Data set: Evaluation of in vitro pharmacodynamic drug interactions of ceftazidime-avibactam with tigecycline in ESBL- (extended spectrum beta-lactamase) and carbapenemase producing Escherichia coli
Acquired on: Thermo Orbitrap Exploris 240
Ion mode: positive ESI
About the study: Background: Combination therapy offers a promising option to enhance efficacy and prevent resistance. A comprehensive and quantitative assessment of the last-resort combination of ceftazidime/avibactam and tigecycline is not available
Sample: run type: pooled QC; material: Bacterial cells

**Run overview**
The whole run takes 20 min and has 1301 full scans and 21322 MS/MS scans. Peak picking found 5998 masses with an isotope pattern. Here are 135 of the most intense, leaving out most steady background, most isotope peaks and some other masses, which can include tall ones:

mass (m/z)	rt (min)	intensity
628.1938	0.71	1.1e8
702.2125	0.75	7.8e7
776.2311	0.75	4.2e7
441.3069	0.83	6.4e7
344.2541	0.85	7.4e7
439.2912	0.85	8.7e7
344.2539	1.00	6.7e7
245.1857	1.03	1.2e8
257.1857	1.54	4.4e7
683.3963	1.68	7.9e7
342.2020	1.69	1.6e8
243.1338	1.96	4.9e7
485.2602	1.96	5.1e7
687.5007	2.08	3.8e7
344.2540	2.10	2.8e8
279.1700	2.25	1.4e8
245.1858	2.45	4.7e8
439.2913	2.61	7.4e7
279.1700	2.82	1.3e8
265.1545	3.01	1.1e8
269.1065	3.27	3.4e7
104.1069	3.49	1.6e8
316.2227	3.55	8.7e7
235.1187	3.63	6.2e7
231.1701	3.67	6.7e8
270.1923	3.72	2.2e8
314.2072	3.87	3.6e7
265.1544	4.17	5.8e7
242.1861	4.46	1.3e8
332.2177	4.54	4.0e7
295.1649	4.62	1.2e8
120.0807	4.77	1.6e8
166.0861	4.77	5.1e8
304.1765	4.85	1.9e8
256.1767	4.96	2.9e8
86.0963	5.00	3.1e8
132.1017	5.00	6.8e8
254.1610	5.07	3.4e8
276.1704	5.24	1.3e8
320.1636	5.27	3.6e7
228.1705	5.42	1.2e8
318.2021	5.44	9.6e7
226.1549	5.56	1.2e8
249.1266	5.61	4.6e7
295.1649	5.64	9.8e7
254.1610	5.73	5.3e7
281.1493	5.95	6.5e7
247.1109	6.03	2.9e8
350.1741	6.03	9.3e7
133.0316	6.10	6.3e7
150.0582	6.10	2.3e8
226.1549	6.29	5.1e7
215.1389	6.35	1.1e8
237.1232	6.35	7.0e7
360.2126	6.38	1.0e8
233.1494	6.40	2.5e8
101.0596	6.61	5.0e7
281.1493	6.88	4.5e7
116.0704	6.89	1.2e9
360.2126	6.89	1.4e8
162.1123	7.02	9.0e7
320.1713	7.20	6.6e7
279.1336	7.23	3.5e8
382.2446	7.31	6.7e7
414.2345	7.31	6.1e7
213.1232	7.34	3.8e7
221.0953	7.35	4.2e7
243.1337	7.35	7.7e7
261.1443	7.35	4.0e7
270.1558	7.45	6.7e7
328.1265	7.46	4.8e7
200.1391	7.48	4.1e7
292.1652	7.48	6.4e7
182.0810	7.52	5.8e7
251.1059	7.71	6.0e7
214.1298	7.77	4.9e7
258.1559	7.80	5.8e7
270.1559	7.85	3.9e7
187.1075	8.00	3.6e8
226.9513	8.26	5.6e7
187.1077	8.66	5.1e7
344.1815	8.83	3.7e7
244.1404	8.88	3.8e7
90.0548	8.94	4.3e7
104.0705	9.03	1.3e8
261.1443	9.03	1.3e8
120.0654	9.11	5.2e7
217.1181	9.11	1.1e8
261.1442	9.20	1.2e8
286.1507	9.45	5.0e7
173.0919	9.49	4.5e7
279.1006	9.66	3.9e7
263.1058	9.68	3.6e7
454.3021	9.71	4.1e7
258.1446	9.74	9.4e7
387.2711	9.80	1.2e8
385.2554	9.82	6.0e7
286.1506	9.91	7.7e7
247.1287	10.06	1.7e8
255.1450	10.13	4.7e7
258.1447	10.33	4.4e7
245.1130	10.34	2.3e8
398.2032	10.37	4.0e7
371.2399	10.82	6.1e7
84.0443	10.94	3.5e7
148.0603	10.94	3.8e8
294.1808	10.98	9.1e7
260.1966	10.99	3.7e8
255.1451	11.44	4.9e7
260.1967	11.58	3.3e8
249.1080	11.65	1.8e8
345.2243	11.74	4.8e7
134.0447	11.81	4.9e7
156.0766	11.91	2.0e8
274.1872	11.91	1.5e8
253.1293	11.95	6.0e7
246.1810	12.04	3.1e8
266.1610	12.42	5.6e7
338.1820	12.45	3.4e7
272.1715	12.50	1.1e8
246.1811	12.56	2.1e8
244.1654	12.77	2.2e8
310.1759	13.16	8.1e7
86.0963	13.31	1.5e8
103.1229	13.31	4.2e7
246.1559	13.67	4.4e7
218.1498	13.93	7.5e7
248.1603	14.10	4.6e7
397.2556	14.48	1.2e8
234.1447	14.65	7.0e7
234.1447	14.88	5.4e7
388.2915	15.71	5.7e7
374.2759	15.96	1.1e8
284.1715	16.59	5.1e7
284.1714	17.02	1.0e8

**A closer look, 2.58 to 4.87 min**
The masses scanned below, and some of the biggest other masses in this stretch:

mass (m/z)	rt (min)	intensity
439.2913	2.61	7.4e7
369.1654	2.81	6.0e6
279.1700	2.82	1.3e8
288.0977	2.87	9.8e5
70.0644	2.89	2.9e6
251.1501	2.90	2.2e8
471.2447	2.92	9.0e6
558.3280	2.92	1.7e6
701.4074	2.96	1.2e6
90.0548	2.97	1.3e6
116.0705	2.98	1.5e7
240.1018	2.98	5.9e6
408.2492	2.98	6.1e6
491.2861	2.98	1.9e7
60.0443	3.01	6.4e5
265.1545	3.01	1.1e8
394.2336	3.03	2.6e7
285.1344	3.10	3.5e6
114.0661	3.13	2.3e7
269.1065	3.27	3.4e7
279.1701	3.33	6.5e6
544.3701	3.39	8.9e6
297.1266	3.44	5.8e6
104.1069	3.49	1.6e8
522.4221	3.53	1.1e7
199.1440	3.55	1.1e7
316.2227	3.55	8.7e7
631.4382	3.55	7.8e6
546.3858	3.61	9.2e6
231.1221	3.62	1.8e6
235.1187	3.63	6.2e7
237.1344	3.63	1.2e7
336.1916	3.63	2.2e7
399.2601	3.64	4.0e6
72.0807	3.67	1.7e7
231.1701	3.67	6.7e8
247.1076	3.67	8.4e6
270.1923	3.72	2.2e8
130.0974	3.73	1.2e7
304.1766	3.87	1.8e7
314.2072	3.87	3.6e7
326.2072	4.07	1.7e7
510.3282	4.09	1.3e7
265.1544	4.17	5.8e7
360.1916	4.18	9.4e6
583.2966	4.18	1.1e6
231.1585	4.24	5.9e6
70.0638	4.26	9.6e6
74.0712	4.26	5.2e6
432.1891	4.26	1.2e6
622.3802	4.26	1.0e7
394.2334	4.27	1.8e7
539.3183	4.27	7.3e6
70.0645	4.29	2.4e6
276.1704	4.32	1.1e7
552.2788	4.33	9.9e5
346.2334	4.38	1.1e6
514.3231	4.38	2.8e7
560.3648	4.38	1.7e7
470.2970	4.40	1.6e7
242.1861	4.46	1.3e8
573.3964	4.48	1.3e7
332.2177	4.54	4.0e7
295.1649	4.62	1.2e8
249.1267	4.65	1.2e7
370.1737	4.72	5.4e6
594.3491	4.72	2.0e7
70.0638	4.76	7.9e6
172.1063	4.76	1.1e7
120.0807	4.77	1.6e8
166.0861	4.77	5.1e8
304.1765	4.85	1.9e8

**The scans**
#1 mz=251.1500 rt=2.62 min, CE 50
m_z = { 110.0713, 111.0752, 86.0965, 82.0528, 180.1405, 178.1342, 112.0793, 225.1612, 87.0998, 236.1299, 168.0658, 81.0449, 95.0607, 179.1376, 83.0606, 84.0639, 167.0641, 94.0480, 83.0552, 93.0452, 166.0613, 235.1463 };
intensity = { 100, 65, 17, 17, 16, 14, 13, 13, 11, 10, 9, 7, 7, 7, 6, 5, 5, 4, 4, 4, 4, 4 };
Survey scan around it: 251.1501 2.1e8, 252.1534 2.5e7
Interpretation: Best ion formula, uncertain: C12H19N4O2+. Confidence 0.82. Class: Carboxylic acids and derivatives.
Peaks: 178.1342 = C10H16N3+ (loss of C2H3NO2); 110.0713 = C5H8N3+ (loss of C7H11NO2); 95.0607 = C5H7N2+ (loss of C7H12N2O2); 86.0965 = C5H12N+ (loss of C7H7N3O2); 83.0606 = C4H7N2+ (loss of C8H12N2O2); 81.0449 = C4H5N2+ (loss of C8H14N2O2)

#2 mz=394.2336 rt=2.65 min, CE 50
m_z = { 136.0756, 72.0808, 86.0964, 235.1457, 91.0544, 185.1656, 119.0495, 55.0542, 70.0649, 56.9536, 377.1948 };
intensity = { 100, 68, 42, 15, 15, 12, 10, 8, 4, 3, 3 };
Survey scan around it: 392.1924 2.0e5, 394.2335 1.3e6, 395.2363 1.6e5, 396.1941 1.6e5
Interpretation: [M+H]+ of C20H31N3O5; a weak lead is Tyr-Val-Leu, CC(C)CC(NC(=O)C(NC(=O)C(N)Cc1ccc(O)cc1)C(C)C)C(=O)O or something close to it. Confidence 0.52.
Peaks: 185.1656 = C10H21N2O+; 136.0756 = C8H10NO+; 119.0495 = C8H7O+; 91.0544 = C7H7+; 86.0964 = C5H12N+; 72.0808 = C4H10N+; 55.0542 = C4H7+
Candidates for C20H31N3O5 [M+H]+, with the chance of each: 0.25 Tyr-Val-Leu, CC(C)CC(NC(=O)C(NC(=O)C(N)Cc1ccc(O)cc1)C(C)C)C(=O)O; 0.07 Tyr-Val-Ile, CCC(C)C(NC(=O)C(NC(=O)C(N)Cc1ccc(O)cc1)C(C)C)C(=O)O; 0.68 something else

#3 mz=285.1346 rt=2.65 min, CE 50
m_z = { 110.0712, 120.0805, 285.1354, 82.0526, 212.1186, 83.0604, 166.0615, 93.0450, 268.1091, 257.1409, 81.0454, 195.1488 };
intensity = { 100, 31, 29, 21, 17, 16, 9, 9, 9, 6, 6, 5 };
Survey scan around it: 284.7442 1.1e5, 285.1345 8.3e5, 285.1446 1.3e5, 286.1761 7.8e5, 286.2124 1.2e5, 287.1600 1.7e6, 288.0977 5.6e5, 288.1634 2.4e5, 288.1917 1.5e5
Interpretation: [M+H]+ of C15H16N4O2; probably CYCLO(-HIS-PHE), O=C1NC(Cc2cnc[nH]2)C(=O)NC1Cc1ccccc1 or a near isomer. Confidence 0.71. Class: Carboxylic acids and derivatives.
Peaks: 285.1354 = C15H17N4O2+ (precursor); 212.1186 = C13H14N3+ (loss of C2H3NO2); 166.0615 = C7H8N3O2+ (loss of C8H9N); 120.0805 = C8H10N+ (loss of C7H7N3O2); 110.0712 = C5H8N3+ (loss of C10H9NO2); 93.0450 = C5H5N2+ (loss of C10H12N2O2); 83.0604 = C4H7N2+; 81.0454 = C4H5N2+

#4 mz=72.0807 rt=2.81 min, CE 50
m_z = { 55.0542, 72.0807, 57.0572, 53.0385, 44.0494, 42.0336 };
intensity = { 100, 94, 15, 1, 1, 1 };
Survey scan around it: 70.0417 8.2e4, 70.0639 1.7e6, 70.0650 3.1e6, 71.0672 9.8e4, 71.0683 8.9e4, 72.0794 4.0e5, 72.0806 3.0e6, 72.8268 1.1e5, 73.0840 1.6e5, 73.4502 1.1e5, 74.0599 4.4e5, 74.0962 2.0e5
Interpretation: The ion is C4H10N+. Possibly formed in the source. Confidence 1.00.
Peaks: 72.0807 = C4H10N+ (precursor); 55.0542 = C4H7+ (loss of NH3)

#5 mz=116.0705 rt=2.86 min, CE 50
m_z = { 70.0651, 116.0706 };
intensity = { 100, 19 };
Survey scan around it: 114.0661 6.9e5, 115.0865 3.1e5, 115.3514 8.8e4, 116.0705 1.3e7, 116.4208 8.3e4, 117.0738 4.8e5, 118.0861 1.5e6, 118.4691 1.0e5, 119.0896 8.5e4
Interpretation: Likely Proline, O=C(O)C1CCCN1 (C5H9NO2, [M+H]+). Confidence 0.84. Class: Carboxylic acids and derivatives. A better scan would help confirm this.
Peaks: 116.0706 = C5H10NO2+ (precursor); 70.0651 = C4H8N+ pyrrolinium (proline/pyrrolidine immonium)
Candidates for C5H9NO2 [M+H]+, with the chance of each: 0.84 Proline, O=C(O)C1CCCN1; 0.16 something else

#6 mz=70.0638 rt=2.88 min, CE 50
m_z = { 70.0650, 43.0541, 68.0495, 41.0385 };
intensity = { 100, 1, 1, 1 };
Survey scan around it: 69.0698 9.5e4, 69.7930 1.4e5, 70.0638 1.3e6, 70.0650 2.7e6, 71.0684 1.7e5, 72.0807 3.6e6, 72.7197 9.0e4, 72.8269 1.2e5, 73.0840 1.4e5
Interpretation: Best ion formula, uncertain: C4H8N+. Confidence 0.88.
Peaks: 70.0650 = C4H8N+ (precursor); 43.0541 = C3H7+ (loss of HCN); 41.0385 = C3H5+ (loss of CH3N)

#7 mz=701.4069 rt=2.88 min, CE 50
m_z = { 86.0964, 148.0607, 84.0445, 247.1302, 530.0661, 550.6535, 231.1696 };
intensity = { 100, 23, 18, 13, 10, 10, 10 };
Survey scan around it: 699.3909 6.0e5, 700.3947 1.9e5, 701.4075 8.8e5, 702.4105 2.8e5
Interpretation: Best ion formula, uncertain: C32H57N6O11+. Confidence 0.66.
Peaks: 247.1302 = C11H15N6O+; 231.1696 = C11H23N2O3+; 86.0964 = C5H12N+; 84.0445 = C4H6NO+

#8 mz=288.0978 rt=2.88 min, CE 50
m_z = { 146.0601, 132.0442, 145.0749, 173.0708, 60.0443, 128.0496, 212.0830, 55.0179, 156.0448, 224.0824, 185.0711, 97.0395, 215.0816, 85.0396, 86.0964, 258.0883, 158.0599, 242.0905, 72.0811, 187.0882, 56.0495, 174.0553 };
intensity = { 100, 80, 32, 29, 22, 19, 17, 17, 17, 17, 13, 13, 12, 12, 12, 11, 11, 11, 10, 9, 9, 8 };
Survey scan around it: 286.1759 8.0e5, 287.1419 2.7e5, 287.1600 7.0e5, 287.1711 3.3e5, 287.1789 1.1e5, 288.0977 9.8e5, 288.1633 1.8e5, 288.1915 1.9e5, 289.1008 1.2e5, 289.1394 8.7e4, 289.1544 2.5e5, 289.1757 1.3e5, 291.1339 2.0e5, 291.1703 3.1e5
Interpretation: Likely formula C14H13N3O4 ([M+H]+, ion C14H14N3O4+). Confidence 0.79.
Peaks: 224.0824 = C13H10N3O+ (loss of CH2O2 + H2O); 215.0816 = C12H11N2O2+ (loss of C2H3NO2); 185.0711 = C11H9N2O+ (loss of C3H5NO3); 174.0553 = C10H8NO2+ (loss of C4H6N2O2); 173.0708 = C10H9N2O+ (loss of C4H5NO3); 158.0599 = C10H8NO+ (loss of C4H6N2O3); 156.0448 = C10H6NO+ (loss of C4H8N2O3); 146.0601 = C9H8NO+ (loss of C5H6N2O3); 132.0442 = C8H6NO+ (loss of C6H8N2O3); 128.0496 = C9H6N+ (loss of C5H8N2O4); 97.0395 = C4H5N2O+ (loss of C10H9NO3); 85.0396 = C3H5N2O+; 60.0443 = C2H6NO+; 56.0495 = C3H6N+; 55.0179 = C3H3O+

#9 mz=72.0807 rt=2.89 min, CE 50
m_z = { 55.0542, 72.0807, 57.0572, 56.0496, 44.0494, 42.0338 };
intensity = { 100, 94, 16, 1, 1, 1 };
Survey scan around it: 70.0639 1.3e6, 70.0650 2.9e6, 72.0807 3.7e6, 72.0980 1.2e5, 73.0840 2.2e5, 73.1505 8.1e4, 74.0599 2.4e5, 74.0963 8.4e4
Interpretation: The ion is C4H10N+. Confidence 1.00.
Peaks: 72.0807 = C4H10N+ (precursor); 55.0542 = C4H7+ (loss of NH3)

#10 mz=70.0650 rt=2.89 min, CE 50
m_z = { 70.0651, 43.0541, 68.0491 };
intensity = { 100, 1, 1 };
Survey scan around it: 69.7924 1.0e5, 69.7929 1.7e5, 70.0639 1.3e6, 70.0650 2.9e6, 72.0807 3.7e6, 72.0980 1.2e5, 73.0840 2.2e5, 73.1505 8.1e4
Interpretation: The ion is C4H8N+. Possibly formed in the source. Confidence 0.99.
Peaks: 70.0651 = C4H8N+ (precursor); 43.0541 = C3H7+ (loss of HCN)

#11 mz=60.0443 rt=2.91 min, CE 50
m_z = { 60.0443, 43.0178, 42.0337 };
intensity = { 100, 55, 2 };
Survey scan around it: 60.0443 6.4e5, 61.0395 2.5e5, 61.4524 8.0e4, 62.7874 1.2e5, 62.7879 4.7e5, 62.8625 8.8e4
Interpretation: The ion is C2H6NO+. Confidence 1.00. Class: Carboximidic acids and derivatives.
Peaks: 60.0443 = C2H6NO+ (precursor); 43.0178 = C2H3O+ (loss of NH3); 42.0337 = C2H4N+ (loss of H2O)

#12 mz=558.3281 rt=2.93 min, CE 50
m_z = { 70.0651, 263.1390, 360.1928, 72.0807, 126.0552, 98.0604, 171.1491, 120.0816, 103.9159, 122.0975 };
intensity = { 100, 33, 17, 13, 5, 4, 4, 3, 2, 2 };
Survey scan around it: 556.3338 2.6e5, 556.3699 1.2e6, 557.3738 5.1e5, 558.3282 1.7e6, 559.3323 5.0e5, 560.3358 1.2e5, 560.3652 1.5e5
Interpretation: [M+H]+ of C29H43N5O6; probably CC(C)C(N)C(=O)NC(C(=O)N1CCCC1C(=O)N1CCCC1C(=O)NC(Cc1ccccc1)C(=O)O)C(C)C or a near isomer. Confidence 0.78. Class: Polypeptides.
Peaks: 360.1928 = C21H28O5+•; 263.1390 = C14H19N2O3+; 126.0552 = C6H8NO2+; 98.0604 = C5H8NO+; 72.0807 = C4H10N+; 70.0651 = C4H8N+

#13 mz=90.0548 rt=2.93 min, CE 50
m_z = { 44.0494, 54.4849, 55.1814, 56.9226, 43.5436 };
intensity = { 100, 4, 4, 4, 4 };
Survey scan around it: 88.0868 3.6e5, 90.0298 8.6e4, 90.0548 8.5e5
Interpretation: [M+H]+ of C3H7NO2; best candidate, uncertain: Alanine, CC(N)C(=O)O. Confidence 0.51. Class: Carboxylic acids and derivatives.
Peaks: 44.0494 = C2H6N+ (loss of CH2O2)
Candidates for C3H7NO2 [M+H]+, with the chance of each: 0.51 Alanine, CC(N)C(=O)O; 0.13 Sarcosine, CNCC(=O)O; 0.36 something else

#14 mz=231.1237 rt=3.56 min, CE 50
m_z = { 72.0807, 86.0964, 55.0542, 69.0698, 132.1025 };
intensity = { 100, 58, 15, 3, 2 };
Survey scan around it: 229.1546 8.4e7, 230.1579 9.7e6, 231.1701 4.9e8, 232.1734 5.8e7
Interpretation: The ion is C12H15N4O+. Possibly formed in the source. Confidence 0.91.
Peaks: 72.0807 = C4H10N+ (loss of C8H5N3O); 55.0542 = C4H7+ (loss of C8H8N4O)

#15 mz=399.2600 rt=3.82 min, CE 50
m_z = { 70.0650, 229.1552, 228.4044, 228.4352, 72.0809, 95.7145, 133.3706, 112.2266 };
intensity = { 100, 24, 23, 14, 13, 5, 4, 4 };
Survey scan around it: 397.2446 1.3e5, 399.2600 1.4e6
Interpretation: Likely formula C19H34N4O5 ([M+H]+, ion C19H35N4O5+). Confidence 1.00.
Peaks: 229.1552 = C11H21N2O3+ (loss of C8H14N2O2); 72.0809 = C4H10N+; 70.0650 = C4H8N+
Candidates for C19H34N4O5 [M+H]+, with the chance of each: 0.10 CCC(C)C(NC(=O)C1CCCN1C(=O)C(NC(=O)C(C)N)C(C)C)C(=O)O; 0.03 CCC(C)C(NC(=O)C1CCCN1C(=O)C(C)NC(=O)C(N)C(C)C)C(=O)O (in silico); 0.87 something else

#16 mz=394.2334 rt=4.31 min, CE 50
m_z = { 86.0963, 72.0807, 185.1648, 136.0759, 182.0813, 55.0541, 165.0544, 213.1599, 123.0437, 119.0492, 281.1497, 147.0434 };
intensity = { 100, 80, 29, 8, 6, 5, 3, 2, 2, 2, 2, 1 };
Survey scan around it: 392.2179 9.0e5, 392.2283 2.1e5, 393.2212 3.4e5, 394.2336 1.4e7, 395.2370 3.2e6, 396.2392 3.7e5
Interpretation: [M+H]+ of C20H31N3O5; a weak lead is Leu-Val-Tyr, CC(C)CC(N)C(=O)NC(C(=O)NC(Cc1ccc(O)cc1)C(=O)O)C(C)C or something close to it. Confidence 0.53.
Peaks: 185.1648 = C10H21N2O+; 182.0813 = C9H12NO3+; 136.0759 = C8H10NO+; 86.0963 = C5H12N+; 72.0807 = C4H10N+; 55.0541 = C4H7+
Candidates for C20H31N3O5 [M+H]+, with the chance of each: 0.41 Leu-Val-Tyr, CC(C)CC(N)C(=O)NC(C(=O)NC(Cc1ccc(O)cc1)C(=O)O)C(C)C; 0.12 Ile-Val-Tyr, CCC(C)C(N)C(=O)NC(C(=O)NC(Cc1ccc(O)cc1)C(=O)O)C(C)C; 0.47 something else

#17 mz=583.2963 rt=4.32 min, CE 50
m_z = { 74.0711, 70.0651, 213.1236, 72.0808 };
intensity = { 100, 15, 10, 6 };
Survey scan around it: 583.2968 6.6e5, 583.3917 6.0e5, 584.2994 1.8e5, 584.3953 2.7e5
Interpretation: Best ion formula, uncertain: C27H43N4O10+. Another ion of the same compound would help confirm this. Confidence 0.55.
Peaks: 213.1236 = C10H17N2O3+; 72.0808 = C4H10N+; 70.0651 = C4H8N+

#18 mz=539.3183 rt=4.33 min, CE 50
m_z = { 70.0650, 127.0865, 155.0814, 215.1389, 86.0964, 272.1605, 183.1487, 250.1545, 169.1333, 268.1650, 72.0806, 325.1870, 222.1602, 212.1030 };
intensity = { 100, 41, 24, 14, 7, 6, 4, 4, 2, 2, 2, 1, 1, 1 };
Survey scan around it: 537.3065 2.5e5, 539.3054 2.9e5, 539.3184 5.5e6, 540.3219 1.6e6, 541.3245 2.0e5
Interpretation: [M+H]+ of C25H42N6O7; a weak lead is CCC(C)C(NC(=O)C1CCCN1C(=O)CN)C(=O)NCC(=O)N1CCCC1C(=O)NC(C(=O)O)C(C)C or something close to it. Confidence 0.52. Class: Polypeptides.
Peaks: 272.1605 = C12H22N3O4+; 215.1389 = C10H19N2O3+; 183.1487 = C10H19N2O+; 155.0814 = C7H11N2O2+; 127.0865 = C6H11N2O+; 86.0964 = C5H12N+; 70.0650 = C4H8N+
Candidates for C25H42N6O7 [M+H]+, with the chance of each: 0.24 CCC(C)C(NC(=O)C1CCCN1C(=O)CN)C(=O)NCC(=O)N1CCCC1C(=O)NC(C(=O)O)C(C)C; 0.05 CC(C)CC(NC(=O)C1CCCN1C(=O)CN)C(=O)NCC(=O)N1CCCC1C(=O)NC(C(=O)O)C(C)C (in silico); 0.71 something else

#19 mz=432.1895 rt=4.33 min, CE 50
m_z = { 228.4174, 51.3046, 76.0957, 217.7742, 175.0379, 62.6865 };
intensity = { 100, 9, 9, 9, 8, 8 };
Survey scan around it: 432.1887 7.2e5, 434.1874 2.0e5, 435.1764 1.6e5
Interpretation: Elutes with scan 16, and together they fit one molecule, C20H31N3O5, as [M+H]+ there and [M+K]+ here. The ion is then C20H31KN3O5+.

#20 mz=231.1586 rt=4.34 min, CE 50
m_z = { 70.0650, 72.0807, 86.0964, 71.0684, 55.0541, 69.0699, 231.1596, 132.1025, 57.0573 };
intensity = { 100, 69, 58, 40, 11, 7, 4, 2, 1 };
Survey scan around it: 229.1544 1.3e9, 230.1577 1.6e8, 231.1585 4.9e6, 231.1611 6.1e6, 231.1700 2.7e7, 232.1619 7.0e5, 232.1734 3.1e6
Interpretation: Fragments with one fitting formula: 86.0964 C5H12N+, 72.0807 C4H10N+, 70.0650 C4H8N+, 69.0699 C5H9+, 55.0541 C4H7+. Possible markers: 86.0964 (leucine or isoleucine immonium), 70.0650 (proline immonium). Formula: undetermined. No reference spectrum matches. The spectrum may be mixed.

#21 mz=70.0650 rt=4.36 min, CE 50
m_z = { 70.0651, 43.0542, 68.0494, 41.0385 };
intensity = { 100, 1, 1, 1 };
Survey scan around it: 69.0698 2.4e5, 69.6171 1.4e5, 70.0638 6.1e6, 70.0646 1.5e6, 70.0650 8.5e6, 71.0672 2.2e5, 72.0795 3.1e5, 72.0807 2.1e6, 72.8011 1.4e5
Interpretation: The ion is C4H8N+. Possibly formed in the source. Confidence 0.99.
Peaks: 70.0651 = C4H8N+ (precursor); 43.0542 = C3H7+ (loss of HCN); 41.0385 = C3H5+ (loss of CH3N)

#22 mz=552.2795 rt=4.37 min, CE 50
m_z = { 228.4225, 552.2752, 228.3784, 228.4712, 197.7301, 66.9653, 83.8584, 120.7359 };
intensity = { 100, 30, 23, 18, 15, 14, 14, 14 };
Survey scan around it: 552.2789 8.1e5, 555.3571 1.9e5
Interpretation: The ion is C24H43KN5O7+. Another ion of the same compound would help confirm this. Much of the strong signal is not assigned to this ion.

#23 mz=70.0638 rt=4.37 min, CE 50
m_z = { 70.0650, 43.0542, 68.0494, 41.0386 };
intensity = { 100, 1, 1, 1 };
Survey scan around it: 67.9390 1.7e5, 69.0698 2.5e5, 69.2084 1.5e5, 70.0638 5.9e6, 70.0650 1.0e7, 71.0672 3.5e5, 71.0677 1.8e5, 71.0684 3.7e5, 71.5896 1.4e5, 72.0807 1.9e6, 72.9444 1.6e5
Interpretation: Best ion formula, uncertain: C4H8N+. Confidence 0.88.
Peaks: 70.0650 = C4H8N+ (precursor); 43.0542 = C3H7+ (loss of HCN); 41.0386 = C3H5+ (loss of CH3N)

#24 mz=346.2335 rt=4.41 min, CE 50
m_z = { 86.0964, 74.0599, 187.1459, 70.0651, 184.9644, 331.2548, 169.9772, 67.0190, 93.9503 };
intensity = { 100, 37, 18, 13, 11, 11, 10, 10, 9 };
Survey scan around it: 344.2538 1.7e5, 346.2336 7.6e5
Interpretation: Likely formula C16H31N3O5 ([M+H]+, ion C16H32N3O5+). A better scan would help confirm this. Confidence 0.93.
Peaks: 86.0964 = C5H12N+; 74.0599 = C3H8NO+; 70.0651 = C4H8N+

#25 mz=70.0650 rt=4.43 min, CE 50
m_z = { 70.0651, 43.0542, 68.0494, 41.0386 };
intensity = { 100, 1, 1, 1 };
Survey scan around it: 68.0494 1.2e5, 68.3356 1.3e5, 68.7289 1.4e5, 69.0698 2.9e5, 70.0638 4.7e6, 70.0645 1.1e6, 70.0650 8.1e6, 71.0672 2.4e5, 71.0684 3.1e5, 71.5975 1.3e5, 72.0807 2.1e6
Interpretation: The ion is C4H8N+. Possibly formed in the source. Confidence 0.99.
Peaks: 70.0651 = C4H8N+ (precursor); 43.0542 = C3H7+ (loss of HCN); 41.0386 = C3H5+ (loss of CH3N)

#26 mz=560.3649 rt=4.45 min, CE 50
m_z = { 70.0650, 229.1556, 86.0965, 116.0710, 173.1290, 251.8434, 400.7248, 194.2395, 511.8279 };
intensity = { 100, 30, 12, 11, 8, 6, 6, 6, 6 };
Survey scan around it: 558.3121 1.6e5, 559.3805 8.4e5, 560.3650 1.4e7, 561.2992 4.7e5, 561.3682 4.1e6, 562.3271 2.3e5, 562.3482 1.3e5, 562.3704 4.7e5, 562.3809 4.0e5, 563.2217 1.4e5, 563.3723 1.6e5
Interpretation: Fragments with one fitting formula: 116.0710 C5H10NO2+, 86.0965 C5H12N+, 70.0650 C4H8N+. Possible markers: 70.0650 (proline immonium). Formula: undetermined. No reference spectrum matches.

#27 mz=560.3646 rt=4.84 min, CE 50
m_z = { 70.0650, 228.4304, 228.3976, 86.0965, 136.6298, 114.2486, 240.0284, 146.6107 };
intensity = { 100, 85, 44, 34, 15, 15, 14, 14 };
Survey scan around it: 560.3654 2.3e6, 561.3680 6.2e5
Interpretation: Best ion formula, uncertain: C26H50N5O8+. Another ion of the same compound would help confirm this. Much of the strong signal is not assigned to this ion.

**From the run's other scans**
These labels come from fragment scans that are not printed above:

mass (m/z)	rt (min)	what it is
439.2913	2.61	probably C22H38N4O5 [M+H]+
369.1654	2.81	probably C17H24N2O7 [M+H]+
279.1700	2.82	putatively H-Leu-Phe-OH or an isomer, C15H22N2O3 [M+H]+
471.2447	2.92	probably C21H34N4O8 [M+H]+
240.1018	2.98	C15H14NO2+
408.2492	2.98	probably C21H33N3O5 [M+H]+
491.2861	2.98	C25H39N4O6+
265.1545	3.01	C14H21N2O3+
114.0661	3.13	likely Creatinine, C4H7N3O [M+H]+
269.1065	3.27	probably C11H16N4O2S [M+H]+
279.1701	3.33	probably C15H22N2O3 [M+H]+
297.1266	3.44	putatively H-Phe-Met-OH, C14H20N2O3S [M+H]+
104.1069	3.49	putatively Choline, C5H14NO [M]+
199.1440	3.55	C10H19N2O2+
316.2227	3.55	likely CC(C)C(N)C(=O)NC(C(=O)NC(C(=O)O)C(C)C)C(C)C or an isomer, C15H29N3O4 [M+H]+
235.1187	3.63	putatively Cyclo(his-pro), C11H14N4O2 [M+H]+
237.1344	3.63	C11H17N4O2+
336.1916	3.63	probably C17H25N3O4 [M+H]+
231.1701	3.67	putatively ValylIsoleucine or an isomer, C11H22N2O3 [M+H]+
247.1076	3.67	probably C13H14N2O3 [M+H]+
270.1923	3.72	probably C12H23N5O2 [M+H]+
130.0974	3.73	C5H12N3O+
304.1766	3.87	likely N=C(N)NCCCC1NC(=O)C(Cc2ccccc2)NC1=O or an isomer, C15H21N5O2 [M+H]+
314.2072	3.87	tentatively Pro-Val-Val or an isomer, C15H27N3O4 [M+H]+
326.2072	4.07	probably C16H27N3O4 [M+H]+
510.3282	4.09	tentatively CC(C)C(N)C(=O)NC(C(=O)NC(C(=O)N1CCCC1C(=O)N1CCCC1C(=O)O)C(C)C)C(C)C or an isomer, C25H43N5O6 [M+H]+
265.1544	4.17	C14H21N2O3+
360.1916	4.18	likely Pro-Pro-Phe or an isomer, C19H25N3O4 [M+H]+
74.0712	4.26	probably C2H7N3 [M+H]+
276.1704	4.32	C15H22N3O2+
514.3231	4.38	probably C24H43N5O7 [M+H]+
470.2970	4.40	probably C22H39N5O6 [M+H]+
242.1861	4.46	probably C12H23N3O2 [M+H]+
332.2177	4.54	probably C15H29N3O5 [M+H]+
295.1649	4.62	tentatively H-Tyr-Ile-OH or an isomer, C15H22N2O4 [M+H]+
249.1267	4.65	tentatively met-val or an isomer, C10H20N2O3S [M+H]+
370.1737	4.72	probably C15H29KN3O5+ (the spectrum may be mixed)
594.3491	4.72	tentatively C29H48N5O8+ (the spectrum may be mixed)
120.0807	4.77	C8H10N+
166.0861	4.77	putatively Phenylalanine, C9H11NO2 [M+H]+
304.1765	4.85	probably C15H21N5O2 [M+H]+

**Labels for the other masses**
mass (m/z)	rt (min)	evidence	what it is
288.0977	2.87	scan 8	probably C14H13N3O4 [M+H]+
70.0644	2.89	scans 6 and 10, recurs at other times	tentatively C4H8N+ (perhaps background, or a peak's tail)
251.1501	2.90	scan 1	tentatively C12H19N4O2+
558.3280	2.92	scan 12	likely CC(C)C(N)C(=O)NC(C(=O)N1CCCC1C(=O)N1CCCC1C(=O)NC(Cc1ccccc1)C(=O)O)C(C)C or an isomer, C29H43N5O6 [M+H]+
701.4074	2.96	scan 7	tentatively C32H57N6O11+
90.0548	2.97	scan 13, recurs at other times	tentatively Alanine, C3H7NO2 [M+H]+ (perhaps background, or a peak's tail)
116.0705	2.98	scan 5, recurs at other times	likely Proline, C5H9NO2 [M+H]+ (perhaps background, or a peak's tail)
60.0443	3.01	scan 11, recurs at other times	C2H6NO+ (perhaps background, or a peak's tail)
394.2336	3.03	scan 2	tentatively Tyr-Val-Leu or an isomer, C20H31N3O5 [M+H]+
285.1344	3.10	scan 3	likely CYCLO(-HIS-PHE) or an isomer, C15H16N4O2 [M+H]+
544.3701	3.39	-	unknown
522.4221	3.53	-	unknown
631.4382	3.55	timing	probably [2M+H]+ of the molecule that gives 316.2227 (likely CC(C)C(N)C(=O)NC(C(=O)NC(C(=O)O)C(C)C)C(C)C or an isomer)
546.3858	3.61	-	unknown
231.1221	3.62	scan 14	probably C12H15N4O+
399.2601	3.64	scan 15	probably C19H34N4O5 [M+H]+
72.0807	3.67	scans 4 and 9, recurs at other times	C4H10N+ (perhaps background, or a peak's tail)
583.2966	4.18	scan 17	tentatively C27H43N4O10+
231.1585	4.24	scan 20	unknown
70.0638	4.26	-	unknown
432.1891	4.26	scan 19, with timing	probably [M+K]+ of the molecule that gives 394.2334 (tentatively Leu-Val-Tyr or an isomer)
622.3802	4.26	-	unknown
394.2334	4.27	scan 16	tentatively Leu-Val-Tyr or an isomer, C20H31N3O5 [M+H]+
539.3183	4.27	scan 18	tentatively CCC(C)C(NC(=O)C1CCCN1C(=O)CN)C(=O)NCC(=O)N1CCCC1C(=O)NC(C(=O)O)C(C)C or an isomer, C25H42N6O7 [M+H]+
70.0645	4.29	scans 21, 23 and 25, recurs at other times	C4H8N+ (perhaps background, or a peak's tail)
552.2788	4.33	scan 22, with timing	probably [M+K]+ of the molecule that gives 514.3231 (C24H43N5O7)
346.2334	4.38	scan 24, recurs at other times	probably C16H31N3O5 [M+H]+ (perhaps background, or a peak's tail)
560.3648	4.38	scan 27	tentatively C26H50N5O8+ (the spectrum may be mixed)
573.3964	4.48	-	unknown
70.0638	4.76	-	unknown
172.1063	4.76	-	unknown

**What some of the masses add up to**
- At 3.55 min, 2 masses probably come from one molecule, likely CC(C)C(N)C(=O)NC(C(=O)NC(C(=O)O)C(C)C)C(C)C or an isomer (C15H29N3O4): 316.2227 [M+H]+ and 631.4382 [2M+H]+.
- At 4.27 min, 2 masses probably come from one molecule, tentatively Leu-Val-Tyr or an isomer (C20H31N3O5): 394.2334 [M+H]+ and 432.1891 [M+K]+.
- At 4.38 min, 2 masses probably come from one molecule, C24H43N5O7: 514.3231 [M+H]+ and 552.2788 [M+K]+.